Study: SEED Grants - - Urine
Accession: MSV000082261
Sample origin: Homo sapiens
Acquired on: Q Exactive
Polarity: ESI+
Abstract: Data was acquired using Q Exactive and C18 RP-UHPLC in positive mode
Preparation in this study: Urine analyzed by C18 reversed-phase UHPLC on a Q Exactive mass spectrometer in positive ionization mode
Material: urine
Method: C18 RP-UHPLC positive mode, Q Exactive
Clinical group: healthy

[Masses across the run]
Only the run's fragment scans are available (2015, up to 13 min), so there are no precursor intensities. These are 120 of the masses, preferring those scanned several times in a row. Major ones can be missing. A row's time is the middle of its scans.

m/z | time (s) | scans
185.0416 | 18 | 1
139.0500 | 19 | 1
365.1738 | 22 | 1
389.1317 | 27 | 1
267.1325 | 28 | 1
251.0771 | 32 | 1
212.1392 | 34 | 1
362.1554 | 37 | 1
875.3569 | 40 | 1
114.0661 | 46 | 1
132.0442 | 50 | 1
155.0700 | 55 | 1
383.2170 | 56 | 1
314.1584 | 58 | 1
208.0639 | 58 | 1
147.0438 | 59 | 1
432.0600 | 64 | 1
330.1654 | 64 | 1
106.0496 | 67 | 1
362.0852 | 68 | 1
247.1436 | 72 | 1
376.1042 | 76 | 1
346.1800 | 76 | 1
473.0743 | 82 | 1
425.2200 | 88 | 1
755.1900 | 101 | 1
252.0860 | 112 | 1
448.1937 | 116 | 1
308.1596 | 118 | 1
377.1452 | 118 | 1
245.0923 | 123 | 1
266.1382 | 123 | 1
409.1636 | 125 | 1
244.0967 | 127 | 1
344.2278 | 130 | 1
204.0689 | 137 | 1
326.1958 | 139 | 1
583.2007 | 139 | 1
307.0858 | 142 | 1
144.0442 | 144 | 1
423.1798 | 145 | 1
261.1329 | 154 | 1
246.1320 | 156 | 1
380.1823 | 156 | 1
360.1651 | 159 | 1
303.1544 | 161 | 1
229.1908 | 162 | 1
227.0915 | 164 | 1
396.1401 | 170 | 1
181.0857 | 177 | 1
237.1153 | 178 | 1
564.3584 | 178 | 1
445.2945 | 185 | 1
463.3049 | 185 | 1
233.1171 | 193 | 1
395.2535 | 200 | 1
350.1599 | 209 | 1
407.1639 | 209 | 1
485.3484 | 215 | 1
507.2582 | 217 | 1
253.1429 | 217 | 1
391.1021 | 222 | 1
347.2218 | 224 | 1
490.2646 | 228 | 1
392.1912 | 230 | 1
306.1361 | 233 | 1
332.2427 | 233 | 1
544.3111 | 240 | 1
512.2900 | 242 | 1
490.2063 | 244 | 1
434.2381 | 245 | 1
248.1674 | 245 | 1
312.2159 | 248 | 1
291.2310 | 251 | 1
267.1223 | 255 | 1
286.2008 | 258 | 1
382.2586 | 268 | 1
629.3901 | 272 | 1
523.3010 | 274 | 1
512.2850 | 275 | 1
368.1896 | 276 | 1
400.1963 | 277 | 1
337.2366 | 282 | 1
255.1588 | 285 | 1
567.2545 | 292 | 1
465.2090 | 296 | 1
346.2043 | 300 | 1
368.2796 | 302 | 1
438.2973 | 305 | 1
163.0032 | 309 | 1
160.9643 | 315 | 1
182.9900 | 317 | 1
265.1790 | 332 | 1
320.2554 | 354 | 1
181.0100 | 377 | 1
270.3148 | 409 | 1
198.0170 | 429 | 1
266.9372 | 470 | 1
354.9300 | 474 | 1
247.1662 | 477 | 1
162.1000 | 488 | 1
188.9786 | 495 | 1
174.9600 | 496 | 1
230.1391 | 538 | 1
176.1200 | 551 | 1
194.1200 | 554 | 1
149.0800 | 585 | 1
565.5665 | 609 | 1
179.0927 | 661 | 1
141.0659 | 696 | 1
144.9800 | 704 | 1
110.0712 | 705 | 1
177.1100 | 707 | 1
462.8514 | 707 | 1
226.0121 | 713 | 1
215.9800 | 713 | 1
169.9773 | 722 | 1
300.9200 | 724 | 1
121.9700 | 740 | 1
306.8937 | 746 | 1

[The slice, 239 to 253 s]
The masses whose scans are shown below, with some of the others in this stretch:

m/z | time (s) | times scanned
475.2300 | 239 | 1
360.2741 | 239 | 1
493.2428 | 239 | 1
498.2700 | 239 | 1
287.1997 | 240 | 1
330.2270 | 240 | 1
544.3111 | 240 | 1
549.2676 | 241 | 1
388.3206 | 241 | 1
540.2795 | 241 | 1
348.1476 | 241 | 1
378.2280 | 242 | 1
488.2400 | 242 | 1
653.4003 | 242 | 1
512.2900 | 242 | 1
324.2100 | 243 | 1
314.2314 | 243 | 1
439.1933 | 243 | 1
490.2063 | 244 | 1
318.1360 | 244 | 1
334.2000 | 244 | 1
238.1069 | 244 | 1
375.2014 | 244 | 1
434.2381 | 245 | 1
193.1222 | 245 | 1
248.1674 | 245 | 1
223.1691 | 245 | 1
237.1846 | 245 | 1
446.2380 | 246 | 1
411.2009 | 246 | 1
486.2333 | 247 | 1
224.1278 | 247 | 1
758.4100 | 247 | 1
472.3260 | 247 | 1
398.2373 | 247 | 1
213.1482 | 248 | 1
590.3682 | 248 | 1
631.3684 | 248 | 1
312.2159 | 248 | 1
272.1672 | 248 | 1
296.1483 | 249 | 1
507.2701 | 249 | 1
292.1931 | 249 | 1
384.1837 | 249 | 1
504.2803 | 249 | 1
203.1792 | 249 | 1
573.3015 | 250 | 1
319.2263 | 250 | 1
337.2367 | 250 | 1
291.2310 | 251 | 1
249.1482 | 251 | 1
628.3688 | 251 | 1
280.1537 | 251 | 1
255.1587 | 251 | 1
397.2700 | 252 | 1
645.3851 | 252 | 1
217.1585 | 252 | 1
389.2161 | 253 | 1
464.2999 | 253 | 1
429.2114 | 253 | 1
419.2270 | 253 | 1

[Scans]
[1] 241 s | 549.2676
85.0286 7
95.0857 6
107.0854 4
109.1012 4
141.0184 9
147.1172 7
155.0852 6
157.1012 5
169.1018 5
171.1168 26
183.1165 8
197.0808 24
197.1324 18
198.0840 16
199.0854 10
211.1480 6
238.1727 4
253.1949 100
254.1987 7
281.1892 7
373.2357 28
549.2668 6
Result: C27H42NaO10+; most likely C27H42O10 as [M+Na]+. No structure assigned. Estimated probability 0.87. Likely class: Steroids and steroid derivatives. This scan alone may not settle the call.
Peak formulas, by exact mass: 549.2668: precursor; 373.2357: C21H34NaO4+ loss of C6H8O6; 281.1892: C20H25O+; 253.1949: C19H25+; 211.1480: C16H19+; 197.1324: C15H17+; 197.0808: C10H13O4+; 183.1165: C14H15+; 171.1168: C13H15+; 169.1018: C13H13+; 157.1012: C12H13+; 155.0852: C12H11+; 147.1172: C11H15+; 141.0184: C6H5O4+; 109.1012: C8H13+; 107.0854: C8H11+; 95.0857: C7H11+; 85.0286: C4H5O2+

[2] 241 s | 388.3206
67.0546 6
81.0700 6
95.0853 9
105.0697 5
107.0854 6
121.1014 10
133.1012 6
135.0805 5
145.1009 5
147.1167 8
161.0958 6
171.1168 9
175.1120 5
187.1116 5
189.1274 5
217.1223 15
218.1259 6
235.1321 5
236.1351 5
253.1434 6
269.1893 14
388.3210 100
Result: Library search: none. Candidate ion formulas, none certain: C25H42NO2+ 0.49. Low-mass fragments fit 171.1168 C13H15+, 147.1167 C11H15+, 145.1009 C11H13+, 135.0805 C9H11O+, 133.1012 C10H13+, 121.1014 C9H13+, 107.0854 C8H11+, 105.0697 C8H9+, 95.0853 C7H11+, 81.0700 C6H9+, 67.0546 C5H7+.

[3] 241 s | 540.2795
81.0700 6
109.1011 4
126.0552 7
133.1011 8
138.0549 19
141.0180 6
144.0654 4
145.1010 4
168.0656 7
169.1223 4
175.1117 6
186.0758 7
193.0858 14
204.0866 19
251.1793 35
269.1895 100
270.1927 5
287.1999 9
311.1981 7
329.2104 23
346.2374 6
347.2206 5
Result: C27H42NO10+; most likely C27H38O10 as [M+NH4]+. No structure assigned. Estimated probability 0.81.
Peak formulas, by exact mass: 347.2206: C21H31O4+ loss of C6H11NO6; 346.2374: C21H32NO3+ loss of C6H10O7; 329.2104: C21H29O3+; 287.1999: C19H27O2+; 269.1895: C19H25O+; 251.1793: C19H23+; 204.0866: C8H14NO5+; 193.0858: C11H13O3+; 186.0758: C8H12NO4+; 175.1117: C12H15O+; 169.1223: C10H17O2+; 168.0656: C8H10NO3+; 145.1010: C11H13+; 141.0180: C6H5O4+; 133.1011: C10H13+; 109.1011: C8H13+; 81.0700: C6H9+

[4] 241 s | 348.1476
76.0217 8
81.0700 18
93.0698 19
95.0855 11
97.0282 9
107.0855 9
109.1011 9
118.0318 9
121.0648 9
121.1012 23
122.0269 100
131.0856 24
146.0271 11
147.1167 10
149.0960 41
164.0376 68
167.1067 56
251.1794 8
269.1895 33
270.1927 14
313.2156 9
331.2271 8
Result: C15H26NO6S+; most likely C15H25NO6S as [M+H]+. No structure assigned. Estimated probability 0.71.
Peak formulas, by exact mass: 167.1067: C10H15O2+ loss of C5H11NO4S; 164.0376: C5H10NO3S+ loss of C10H16O3; 149.0960: C10H13O+ loss of C5H13NO5S; 147.1167: C11H15+; 146.0271: C5H8NO2S+; 131.0856: C10H11+; 122.0269: C3H8NO2S+; 121.1012: C9H13+; 121.0648: C8H9O+; 118.0318: C4H8NOS+; 109.1011: C8H13+; 107.0855: C8H11+; 97.0282: C5H5O2+; 95.0855: C7H11+; 93.0698: C7H9+; 81.0700: C6H9+; 76.0217: C2H6NS+

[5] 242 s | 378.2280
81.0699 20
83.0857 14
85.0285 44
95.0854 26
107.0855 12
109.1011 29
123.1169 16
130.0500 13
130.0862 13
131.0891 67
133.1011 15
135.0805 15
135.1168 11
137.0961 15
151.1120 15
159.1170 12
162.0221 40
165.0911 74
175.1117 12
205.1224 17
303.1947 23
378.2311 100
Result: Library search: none. No formula scored well. Low-mass fragments fit 159.1170 C12H15+, 151.1120 C10H15O+, 137.0961 C9H13O+, 135.1168 C10H15+, 135.0805 C9H11O+, 133.1011 C10H13+, 130.0862 C6H12NO2+, 130.0500 C5H8NO3+, 123.1169 C9H15+, 109.1011 C8H13+, 107.0855 C8H11+, 95.0854 C7H11+, 85.0285 C4H5O2+, 83.0857 C6H11+, 81.0699 C6H9+.

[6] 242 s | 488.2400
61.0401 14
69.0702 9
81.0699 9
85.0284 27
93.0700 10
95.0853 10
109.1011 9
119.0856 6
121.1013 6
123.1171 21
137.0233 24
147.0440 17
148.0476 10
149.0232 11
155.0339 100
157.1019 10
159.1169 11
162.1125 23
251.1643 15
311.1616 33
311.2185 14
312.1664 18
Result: Best ion formula, uncertain: C23H36NO10+. The selected precursor is its M+2 isotope peak. Estimated probability 0.78.

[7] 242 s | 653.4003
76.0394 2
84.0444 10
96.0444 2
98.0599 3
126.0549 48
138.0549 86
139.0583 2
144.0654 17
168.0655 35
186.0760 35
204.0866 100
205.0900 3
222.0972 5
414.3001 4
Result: [M+H]+ of C34H56N2O10; a weak lead is CC(=O)NC1C(OC2CCC3(C)C(C2)CC(O)C2C3CCC3(C)C(C(C)CCC(=O)NCC(=O)O)CCC23)OC(CO)C(O)C1O or something close to it. Estimated probability 0.51.
Peak formulas, by exact mass: 222.0972: C8H16NO6+; 204.0866: C8H14NO5+; 186.0760: C8H12NO4+; 168.0655: C8H10NO3+; 144.0654: C6H10NO3+; 138.0549: C7H8NO2+; 126.0549: C6H8NO2+; 84.0444: C4H6NO+

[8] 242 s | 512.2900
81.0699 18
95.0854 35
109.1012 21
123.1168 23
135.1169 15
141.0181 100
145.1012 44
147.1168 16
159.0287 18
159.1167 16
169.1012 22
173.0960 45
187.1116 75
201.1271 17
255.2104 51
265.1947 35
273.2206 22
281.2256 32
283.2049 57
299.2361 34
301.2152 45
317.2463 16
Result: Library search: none. Candidate ion formulas, none certain: C23H48NO7P2+ 0.16. Low-mass fragments fit 169.1012 C13H13+, 159.1167 C12H15+, 147.1168 C11H15+, 145.1012 C11H13+, 135.1169 C10H15+, 123.1168 C9H15+, 109.1012 C8H13+, 95.0854 C7H11+, 81.0699 C6H9+.

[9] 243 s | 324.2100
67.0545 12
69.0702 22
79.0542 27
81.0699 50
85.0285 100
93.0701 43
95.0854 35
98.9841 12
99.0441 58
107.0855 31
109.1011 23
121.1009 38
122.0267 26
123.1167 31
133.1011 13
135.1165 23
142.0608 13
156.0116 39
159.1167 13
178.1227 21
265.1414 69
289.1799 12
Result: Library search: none. No formula scored well. Low-mass fragments fit 159.1167 C12H15+, 135.1165 C10H15+, 133.1011 C10H13+, 123.1167 C9H15+, 121.1009 C9H13+, 109.1011 C8H13+, 107.0855 C8H11+, 99.0441 C5H7O2+, 95.0854 C7H11+, 93.0701 C7H9+, 85.0285 C4H5O2+, 81.0699 C6H9+, 79.0542 C6H7+, 69.0702 C5H9+, 67.0545 C5H7+.

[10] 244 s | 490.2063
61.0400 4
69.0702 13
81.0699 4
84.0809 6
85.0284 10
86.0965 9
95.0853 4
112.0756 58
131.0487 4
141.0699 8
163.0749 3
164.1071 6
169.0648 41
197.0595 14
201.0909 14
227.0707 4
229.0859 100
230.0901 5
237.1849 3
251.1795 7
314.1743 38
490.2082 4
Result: C25H32NO9+; most likely C25H31NO9 as [M+H]+. No structure assigned. Estimated probability 0.87.
Peak formulas, by exact mass: 490.2082: precursor; 314.1743: C19H24NO3+ loss of C6H8O6; 251.1795: C19H23+; 229.0859: C14H13O3+; 227.0707: C14H11O3+; 201.0909: C13H13O2+; 197.0595: C13H9O2+; 169.0648: C12H9O+; 164.1071: C10H14NO+; 141.0699: C11H9+; 112.0756: C6H10NO+; 86.0965: C5H12N+; 85.0284: C4H5O2+; 84.0809: C5H10N+; 69.0702: C5H9+
Chance of each structure for C25H31NO9 [M+H]+: COc1cc(C=CC=CC=CC(=O)N2CCCCC2)ccc1OC1OC(C(=O)O)C(O)C(O)C1O (in silico), p=0.15; not listed, p=0.85

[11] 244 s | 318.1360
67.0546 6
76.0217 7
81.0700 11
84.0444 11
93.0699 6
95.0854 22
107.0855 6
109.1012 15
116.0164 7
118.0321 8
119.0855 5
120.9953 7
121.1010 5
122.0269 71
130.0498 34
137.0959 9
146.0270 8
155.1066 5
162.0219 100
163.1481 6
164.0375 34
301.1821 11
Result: Best ion formula, uncertain: C14H24NO5S+. Estimated probability 0.53.
Peak formulas, by exact mass: 164.0375: C5H10NO3S+ loss of C9H14O2; 163.1481: C12H19+ loss of C2H5NO5S; 162.0219: C5H8NO3S+ loss of C9H16O2; 155.1066: C9H15O2+ loss of C5H9NO3S; 146.0270: C5H8NO2S+ loss of C9H16O3; 137.0959: C9H13O+ loss of C5H11NO4S; 130.0498: C5H8NO3+ loss of C9H16O2S; 122.0269: C3H8NO2S+ loss of C11H16O3; 121.1010: C9H13+ loss of C5H11NO5S; 120.9953: C3H5O3S+ loss of C11H19NO2; 119.0855: C9H11+ loss of C5H13NO5S; 118.0321: C4H8NOS+; 116.0164: C4H6NOS+; 109.1012: C8H13+; 107.0855: C8H11+; 95.0854: C7H11+; 93.0699: C7H9+; 84.0444: C4H6NO+; 81.0700: C6H9+; 76.0217: C2H6NS+; 67.0546: C5H7+

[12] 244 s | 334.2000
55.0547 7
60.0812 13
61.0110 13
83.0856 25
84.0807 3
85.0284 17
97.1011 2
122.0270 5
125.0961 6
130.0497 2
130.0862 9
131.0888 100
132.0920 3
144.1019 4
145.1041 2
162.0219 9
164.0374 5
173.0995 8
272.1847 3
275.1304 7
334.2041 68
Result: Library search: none. No formula scored well. Low-mass fragments fit 130.0862 C6H12NO2+, 125.0961 C8H13O+, 85.0284 C4H5O2+, 83.0856 C6H11+, 60.0812 C3H10N+, 55.0547 C4H7+. Possible markers: 85.0284 (the acylcarnitine marker).

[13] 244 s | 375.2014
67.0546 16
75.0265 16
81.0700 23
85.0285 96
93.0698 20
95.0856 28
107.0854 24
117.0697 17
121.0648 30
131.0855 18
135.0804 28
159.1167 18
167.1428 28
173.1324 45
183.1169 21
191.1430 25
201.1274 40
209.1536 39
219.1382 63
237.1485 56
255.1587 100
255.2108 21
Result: C18H31O8+; most likely C18H30O8 as [M+H]+. No structure assigned. Estimated probability 0.79.
Peak formulas, by exact mass: 255.1587: C14H23O4+ loss of C4H8O4; 237.1485: C14H21O3+ loss of C4H10O5; 209.1536: C13H21O2+ loss of C5H10O6; 201.1274: C14H17O+; 191.1430: C13H19O+ loss of C5H12O7; 183.1169: C14H15+; 173.1324: C13H17+; 167.1428: C11H19O+; 159.1167: C12H15+; 135.0804: C9H11O+; 131.0855: C10H11+; 121.0648: C8H9O+; 117.0697: C9H9+; 107.0854: C8H11+; 95.0856: C7H11+; 93.0698: C7H9+; 85.0285: C4H5O2+; 81.0700: C6H9+; 67.0546: C5H7+

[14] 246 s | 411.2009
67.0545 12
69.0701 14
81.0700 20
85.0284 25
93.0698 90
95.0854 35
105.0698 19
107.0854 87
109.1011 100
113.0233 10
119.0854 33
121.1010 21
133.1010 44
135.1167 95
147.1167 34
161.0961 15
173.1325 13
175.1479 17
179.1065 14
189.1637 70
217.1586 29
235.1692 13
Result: Best ion formula, uncertain: C21H31O8+. Estimated probability 0.81.
Peak formulas, by exact mass: 235.1692: C15H23O2+ loss of C6H8O6; 217.1586: C15H21O+ loss of C6H10O7; 189.1637: C14H21+; 179.1065: C11H15O2+; 175.1479: C13H19+; 173.1325: C13H17+; 161.0961: C11H13O+; 147.1167: C11H15+; 135.1167: C10H15+; 133.1010: C10H13+; 121.1010: C9H13+; 119.0854: C9H11+; 113.0233: C5H5O3+; 109.1011: C8H13+; 107.0854: C8H11+; 105.0698: C8H9+; 95.0854: C7H11+; 93.0698: C7H9+; 85.0284: C4H5O2+; 81.0700: C6H9+; 69.0701: C5H9+; 67.0545: C5H7+

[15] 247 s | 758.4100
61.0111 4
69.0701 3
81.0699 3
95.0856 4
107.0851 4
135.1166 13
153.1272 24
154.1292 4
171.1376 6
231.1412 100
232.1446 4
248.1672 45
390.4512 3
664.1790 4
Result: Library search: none. No formula scored well. Low-mass fragments fit 153.1272 C10H17O+, 135.1166 C10H15+.

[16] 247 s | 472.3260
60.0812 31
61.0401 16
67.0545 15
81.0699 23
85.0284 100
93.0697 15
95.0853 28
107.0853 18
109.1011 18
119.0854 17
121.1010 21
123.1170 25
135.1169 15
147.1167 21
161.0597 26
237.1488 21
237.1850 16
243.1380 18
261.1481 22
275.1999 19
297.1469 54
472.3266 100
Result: Best ion formula, uncertain: C25H46NO7+. Estimated probability 0.57.
Peak formulas, by exact mass: 472.3266: precursor; 243.1380: C16H19O2+; 237.1850: C15H25O2+; 237.1488: C14H21O3+; 161.0597: C10H9O2+; 147.1167: C11H15+; 135.1169: C10H15+; 123.1170: C9H15+; 121.1010: C9H13+; 119.0854: C9H11+; 109.1011: C8H13+; 107.0853: C8H11+; 95.0853: C7H11+; 93.0697: C7H9+; 85.0284: C4H5O2+; 81.0699: C6H9+; 67.0545: C5H7+; 60.0812: C3H10N+

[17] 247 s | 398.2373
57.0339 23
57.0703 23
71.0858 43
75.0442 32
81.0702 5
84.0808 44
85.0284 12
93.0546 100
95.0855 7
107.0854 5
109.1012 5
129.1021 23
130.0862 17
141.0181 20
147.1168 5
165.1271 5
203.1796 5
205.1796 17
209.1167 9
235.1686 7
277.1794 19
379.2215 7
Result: Best ion formula, uncertain: C17H36NO9+. This spectrum alone may not be enough to confirm it. Estimated probability 0.69.
Peak formulas, by exact mass: 235.1686: C15H23O2+; 209.1167: C12H17O3+; 205.1796: C11H25O3+ loss of C6H11NO6; 203.1796: C15H23+; 165.1271: C11H17O+; 147.1168: C11H15+; 141.0181: C6H5O4+; 109.1012: C8H13+; 107.0854: C8H11+; 95.0855: C7H11+; 93.0546: C3H9O3+; 85.0284: C4H5O2+; 81.0702: C6H9+; 75.0442: C3H7O2+; 71.0858: C5H11+; 57.0703: C4H9+; 57.0339: C3H5O+

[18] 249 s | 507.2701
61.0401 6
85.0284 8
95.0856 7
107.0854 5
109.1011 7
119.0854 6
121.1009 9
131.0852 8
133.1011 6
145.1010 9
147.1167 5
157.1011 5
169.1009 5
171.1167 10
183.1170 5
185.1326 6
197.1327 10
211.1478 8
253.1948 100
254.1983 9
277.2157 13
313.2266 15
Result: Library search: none. Candidate ion formulas, none certain: C26H39N2O8+ 0.40. Low-mass fragments fit 171.1167 C13H15+, 169.1009 C13H13+, 157.1011 C12H13+, 147.1167 C11H15+, 145.1010 C11H13+, 133.1011 C10H13+, 131.0852 C10H11+, 121.1009 C9H13+, 119.0854 C9H11+, 109.1011 C8H13+, 107.0854 C8H11+, 95.0856 C7H11+, 85.0284 C4H5O2+.

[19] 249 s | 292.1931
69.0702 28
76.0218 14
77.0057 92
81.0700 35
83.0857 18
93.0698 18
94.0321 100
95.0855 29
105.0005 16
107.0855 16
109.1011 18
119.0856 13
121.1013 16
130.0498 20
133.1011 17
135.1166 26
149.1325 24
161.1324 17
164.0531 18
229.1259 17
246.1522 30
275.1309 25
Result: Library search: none. Candidate ion formulas, none certain: C14H30NO3S+ 0.61. Top candidate: [M+H]+ of C14H29NO3S. If C14H30NO3S+: assigned ions: 246.1522 C12H24NO2S+, 229.1259 C12H21O2S+, 161.1324 C12H17+, 149.1325 C11H17+, 135.1166 C10H15+, 133.1011 C10H13+, 130.0498 C5H8NO3+, 121.1013 C9H13+, 119.0856 C9H11+, 109.1011 C8H13+, 107.0855 C8H11+, 105.0005 C3H5O2S+, 95.0855 C7H11+, 94.0321 C2H8NOS+, 93.0698 C7H9+, 83.0857 C6H11+, 81.0700 C6H9+, 77.0057 C2H5OS+, 76.0218 C2H6NS+, 69.0702 C5H9+. Mass differences fit C2H6O to 246.1522.

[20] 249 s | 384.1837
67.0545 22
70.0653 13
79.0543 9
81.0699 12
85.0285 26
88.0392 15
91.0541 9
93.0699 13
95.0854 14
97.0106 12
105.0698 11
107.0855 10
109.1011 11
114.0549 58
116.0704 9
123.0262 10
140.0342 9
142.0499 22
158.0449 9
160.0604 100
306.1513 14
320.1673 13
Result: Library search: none. Candidate ion formulas, none certain: C19H30NO5S+ 0.89. Top candidate: [M+H]+ of C19H29NO5S. If C19H30NO5S+: fragments: 320.1673 C18H26NO2S+, 306.1513 C17H24NO2S+, 160.0604 C6H10NO4+, 158.0449 C6H8NO4+, 142.0499 C6H8NO3+, 140.0342 C6H6NO3+, 123.0262 C7H7S+, 116.0704 C5H10NO2+, 114.0549 C5H8NO2+, 109.1011 C8H13+, 107.0855 C8H11+, 105.0698 C8H9+, 97.0106 C5H5S+, 95.0854 C7H11+, 93.0699 C7H9+, 91.0541 C7H7+, 88.0392 C3H6NO2+, 85.0285 C4H5O2+, 81.0699 C6H9+, 79.0543 C6H7+, 70.0653 C4H8N+, 67.0545 C5H7+. Mass differences fit CH2O2 + H2O to 320.1673.

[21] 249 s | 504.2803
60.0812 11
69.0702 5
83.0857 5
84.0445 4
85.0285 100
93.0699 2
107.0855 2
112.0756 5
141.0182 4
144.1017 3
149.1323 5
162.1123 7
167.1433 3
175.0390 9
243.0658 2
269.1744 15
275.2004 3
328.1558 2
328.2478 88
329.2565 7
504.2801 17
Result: Best ion formula, uncertain: C24H42NO10+. This scan alone may not settle the call. Estimated probability 0.75.
Peak formulas, by exact mass: 504.2801: precursor; 328.2478: C18H34NO4+ loss of C6H8O6; 269.1744: C15H25O4+; 175.0390: C10H7O3+; 162.1123: C7H16NO3+; 149.1323: C11H17+; 112.0756: C6H10NO+; 85.0285: C4H5O2+; 83.0857: C6H11+; 69.0702: C5H9+; 60.0812: C3H10N+

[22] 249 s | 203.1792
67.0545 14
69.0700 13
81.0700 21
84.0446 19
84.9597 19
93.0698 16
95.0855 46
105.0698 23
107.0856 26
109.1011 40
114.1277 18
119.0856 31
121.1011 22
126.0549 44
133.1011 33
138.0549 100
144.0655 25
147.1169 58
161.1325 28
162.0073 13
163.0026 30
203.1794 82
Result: The ion is C15H23+. Estimated probability 1.00.
Peak formulas, by exact mass: 203.1794: precursor; 161.1325: C12H17+ loss of C3H6; 147.1169: C11H15+ loss of C4H8; 133.1011: C10H13+ loss of C5H10; 121.1011: C9H13+ loss of C6H10; 119.0856: C9H11+ loss of C6H12; 109.1011: C8H13+ loss of C7H10; 107.0856: C8H11+ loss of C7H12; 105.0698: C8H9+ loss of C7H14; 95.0855: C7H11+ loss of C8H12; 93.0698: C7H9+ loss of C8H14; 81.0700: C6H9+ loss of C9H14; 69.0700: C5H9+ loss of C10H14; 67.0545: C5H7+ loss of C10H16

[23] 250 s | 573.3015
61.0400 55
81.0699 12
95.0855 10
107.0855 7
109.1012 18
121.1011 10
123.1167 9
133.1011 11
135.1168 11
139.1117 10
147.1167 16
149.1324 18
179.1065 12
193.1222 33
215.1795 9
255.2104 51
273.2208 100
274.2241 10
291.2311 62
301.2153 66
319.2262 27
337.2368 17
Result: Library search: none. Candidate ion formulas, none certain: C27H45N2O11+ 0.33. Low-mass fragments fit 149.1324 C11H17+, 147.1167 C11H15+, 139.1117 C9H15O+, 135.1168 C10H15+, 133.1011 C10H13+, 123.1167 C9H15+, 121.1011 C9H13+, 109.1012 C8H13+, 107.0855 C8H11+, 95.0855 C7H11+, 81.0699 C6H9+.

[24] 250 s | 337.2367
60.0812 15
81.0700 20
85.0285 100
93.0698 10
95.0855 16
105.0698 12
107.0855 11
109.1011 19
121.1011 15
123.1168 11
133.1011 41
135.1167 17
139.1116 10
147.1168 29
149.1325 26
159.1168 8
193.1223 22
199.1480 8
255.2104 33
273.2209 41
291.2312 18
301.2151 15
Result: The ion is C20H33O4+. Estimated probability 1.00.
Peak formulas, by exact mass: 301.2151: C20H29O2+ loss of 2 H2O; 291.2312: C19H31O2+ loss of CH2O2; 273.2209: C19H29O+ loss of CH2O2 + H2O; 255.2104: C19H27+; 193.1223: C12H17O2+ loss of C8H16O2; 159.1168: C12H15+ loss of C8H18O4; 149.1325: C11H17+ loss of C9H16O4; 147.1168: C11H15+ loss of C9H18O4; 139.1116: C9H15O+ loss of C11H18O3; 135.1167: C10H15+; 133.1011: C10H13+; 123.1168: C9H15+; 121.1011: C9H13+; 109.1011: C8H13+; 107.0855: C8H11+; 105.0698: C8H9+; 95.0855: C7H11+; 93.0698: C7H9+; 85.0285: C4H5O2+; 81.0700: C6H9+

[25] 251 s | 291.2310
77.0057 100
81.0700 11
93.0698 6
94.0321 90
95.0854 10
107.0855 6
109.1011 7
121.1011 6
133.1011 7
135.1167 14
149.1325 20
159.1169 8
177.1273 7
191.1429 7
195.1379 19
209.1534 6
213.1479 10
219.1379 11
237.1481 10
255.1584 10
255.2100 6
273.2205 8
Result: Best ion formula, uncertain: C19H31O2+. May be an in-source fragment. Much of the strong signal is not assigned to this ion.

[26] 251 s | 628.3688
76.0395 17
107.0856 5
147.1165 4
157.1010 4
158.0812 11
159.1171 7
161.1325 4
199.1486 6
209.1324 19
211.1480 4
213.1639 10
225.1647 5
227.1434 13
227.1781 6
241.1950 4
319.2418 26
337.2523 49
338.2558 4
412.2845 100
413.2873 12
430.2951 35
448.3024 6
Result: C32H54NO11+; most likely C32H53NO11 as [M+H]+. No structure assigned. Estimated probability 0.97. Likely class: Steroids and steroid derivatives.
Peak formulas, by exact mass: 430.2951: C26H40NO4+ loss of C6H14O7; 337.2523: C24H33O+; 319.2418: C24H31+; 227.1434: C16H19O+; 225.1647: C17H21+; 213.1639: C16H21+; 211.1480: C16H19+; 209.1324: C16H17+; 199.1486: C15H19+; 159.1171: C12H15+; 158.0812: C7H12NO3+; 147.1165: C11H15+; 107.0856: C8H11+; 76.0395: C2H6NO2+
Chance of each structure for C32H53NO11 [M+H]+: CC(CCC(=O)NCC(=O)O)C1CCC2C3C(O)CC4CC(OC5OC(CO)C(O)C(O)C5O)CCC4(C)C3CC(O)C12C (in silico), p=0.08; CC(CCC(=O)NCC(=O)O)C1CCC2C3C(O)CC4CC(O)CCC4(C)C3CC(OC3OC(CO)C(O)C(O)C3O)C12C (in silico), p=0.03; not listed, p=0.89

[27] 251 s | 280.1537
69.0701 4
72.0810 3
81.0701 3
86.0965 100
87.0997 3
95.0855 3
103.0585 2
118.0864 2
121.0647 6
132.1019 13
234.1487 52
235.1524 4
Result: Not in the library, but it fragments like a known compound (CCC(C)C(NC(=O)CCc1ccccc1)C(=O)O) offset by +15.9949 = +O. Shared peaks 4, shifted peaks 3. Formula C15H21NO4, [M+H]+. Treat the relationship as a lead only.
Peak formulas, by exact mass: 234.1487: C14H20NO2+ loss of CH2O2; 132.1019: C6H14NO2+ loss of C9H8O2; 121.0647: C8H9O+ loss of C7H13NO3; 86.0965: C5H12N+ loss of C10H10O4; 69.0701: C5H9+

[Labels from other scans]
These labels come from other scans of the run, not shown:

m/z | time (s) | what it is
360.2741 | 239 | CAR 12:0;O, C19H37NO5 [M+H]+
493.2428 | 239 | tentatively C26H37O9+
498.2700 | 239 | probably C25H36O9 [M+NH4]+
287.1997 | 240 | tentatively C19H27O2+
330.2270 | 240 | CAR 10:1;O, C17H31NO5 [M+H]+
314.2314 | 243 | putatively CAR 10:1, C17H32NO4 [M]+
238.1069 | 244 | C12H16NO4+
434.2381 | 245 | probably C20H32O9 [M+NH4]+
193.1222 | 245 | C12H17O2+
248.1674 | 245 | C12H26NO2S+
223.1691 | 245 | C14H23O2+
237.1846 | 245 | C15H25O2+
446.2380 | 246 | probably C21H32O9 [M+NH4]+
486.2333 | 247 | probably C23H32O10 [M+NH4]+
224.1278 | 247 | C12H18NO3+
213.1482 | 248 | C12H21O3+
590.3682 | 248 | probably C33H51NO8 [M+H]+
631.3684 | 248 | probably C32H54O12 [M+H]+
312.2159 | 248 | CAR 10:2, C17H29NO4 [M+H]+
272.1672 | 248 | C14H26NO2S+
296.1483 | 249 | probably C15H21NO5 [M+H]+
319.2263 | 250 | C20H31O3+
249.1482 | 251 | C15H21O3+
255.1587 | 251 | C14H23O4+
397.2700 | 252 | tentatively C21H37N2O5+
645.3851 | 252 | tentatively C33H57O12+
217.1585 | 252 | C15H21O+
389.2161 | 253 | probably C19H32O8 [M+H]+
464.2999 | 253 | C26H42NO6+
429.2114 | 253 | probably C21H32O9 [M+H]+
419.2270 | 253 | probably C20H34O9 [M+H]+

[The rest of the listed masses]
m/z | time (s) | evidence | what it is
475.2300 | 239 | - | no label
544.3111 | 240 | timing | probably [M+NH4]+ of the molecule that gives 549.2676 (C27H42O10)
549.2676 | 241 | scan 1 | probably C27H42O10 [M+Na]+
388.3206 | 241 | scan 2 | no label
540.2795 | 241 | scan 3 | probably C27H38O10 [M+NH4]+
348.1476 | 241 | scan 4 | probably C15H25NO6S [M+H]+
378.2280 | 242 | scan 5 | no label
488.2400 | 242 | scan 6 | perhaps an isotope peak of C23H36NO10+
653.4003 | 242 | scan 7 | tentatively CC(=O)NC1C(OC2CCC3(C)C(C2)CC(O)C2C3CCC3(C)C(C(C)CCC(=O)NCC(=O)O)CCC23)OC(CO)C(O)C1O or an isomer, C34H56N2O10 [M+H]+
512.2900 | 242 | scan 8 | no label
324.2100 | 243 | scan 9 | no label
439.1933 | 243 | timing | probably [M+Na]+ of the molecule that gives 434.2381 (C20H32O9)
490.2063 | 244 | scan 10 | probably C25H31NO9 [M+H]+
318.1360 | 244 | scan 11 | tentatively C14H24NO5S+
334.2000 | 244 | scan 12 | no label
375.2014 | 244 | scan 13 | probably C18H30O8 [M+H]+
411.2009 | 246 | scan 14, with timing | probably [M+H-H2O]+ of the molecule that gives 446.2380 (C21H32O9)
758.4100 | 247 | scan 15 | no label
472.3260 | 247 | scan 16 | tentatively C25H46NO7+
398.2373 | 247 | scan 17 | tentatively C17H36NO9+
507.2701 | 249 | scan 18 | no label
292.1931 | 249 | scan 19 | no label
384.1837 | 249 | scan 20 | no label
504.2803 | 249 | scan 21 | tentatively C24H42NO10+
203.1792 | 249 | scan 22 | C15H23+
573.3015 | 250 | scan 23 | no label
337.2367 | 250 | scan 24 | C20H33O4+
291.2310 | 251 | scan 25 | tentatively C19H31O2+ (the spectrum may be mixed)
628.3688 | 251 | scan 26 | probably C32H53NO11 [M+H]+
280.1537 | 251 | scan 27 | probably C15H21NO4 [M+H]+

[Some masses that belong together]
- At 241 s, 2 masses probably come from one molecule, C27H42O10: 549.2676 [M+Na]+ and 544.3111 [M+NH4]+.
- At 245 s, 2 masses probably come from one molecule, C20H32O9: 434.2381 [M+NH4]+ and 439.1933 [M+Na]+.
- At 246 s, 2 masses probably come from one molecule, C21H32O9: 446.2380 [M+NH4]+ and 411.2009 [M+H-H2O]+.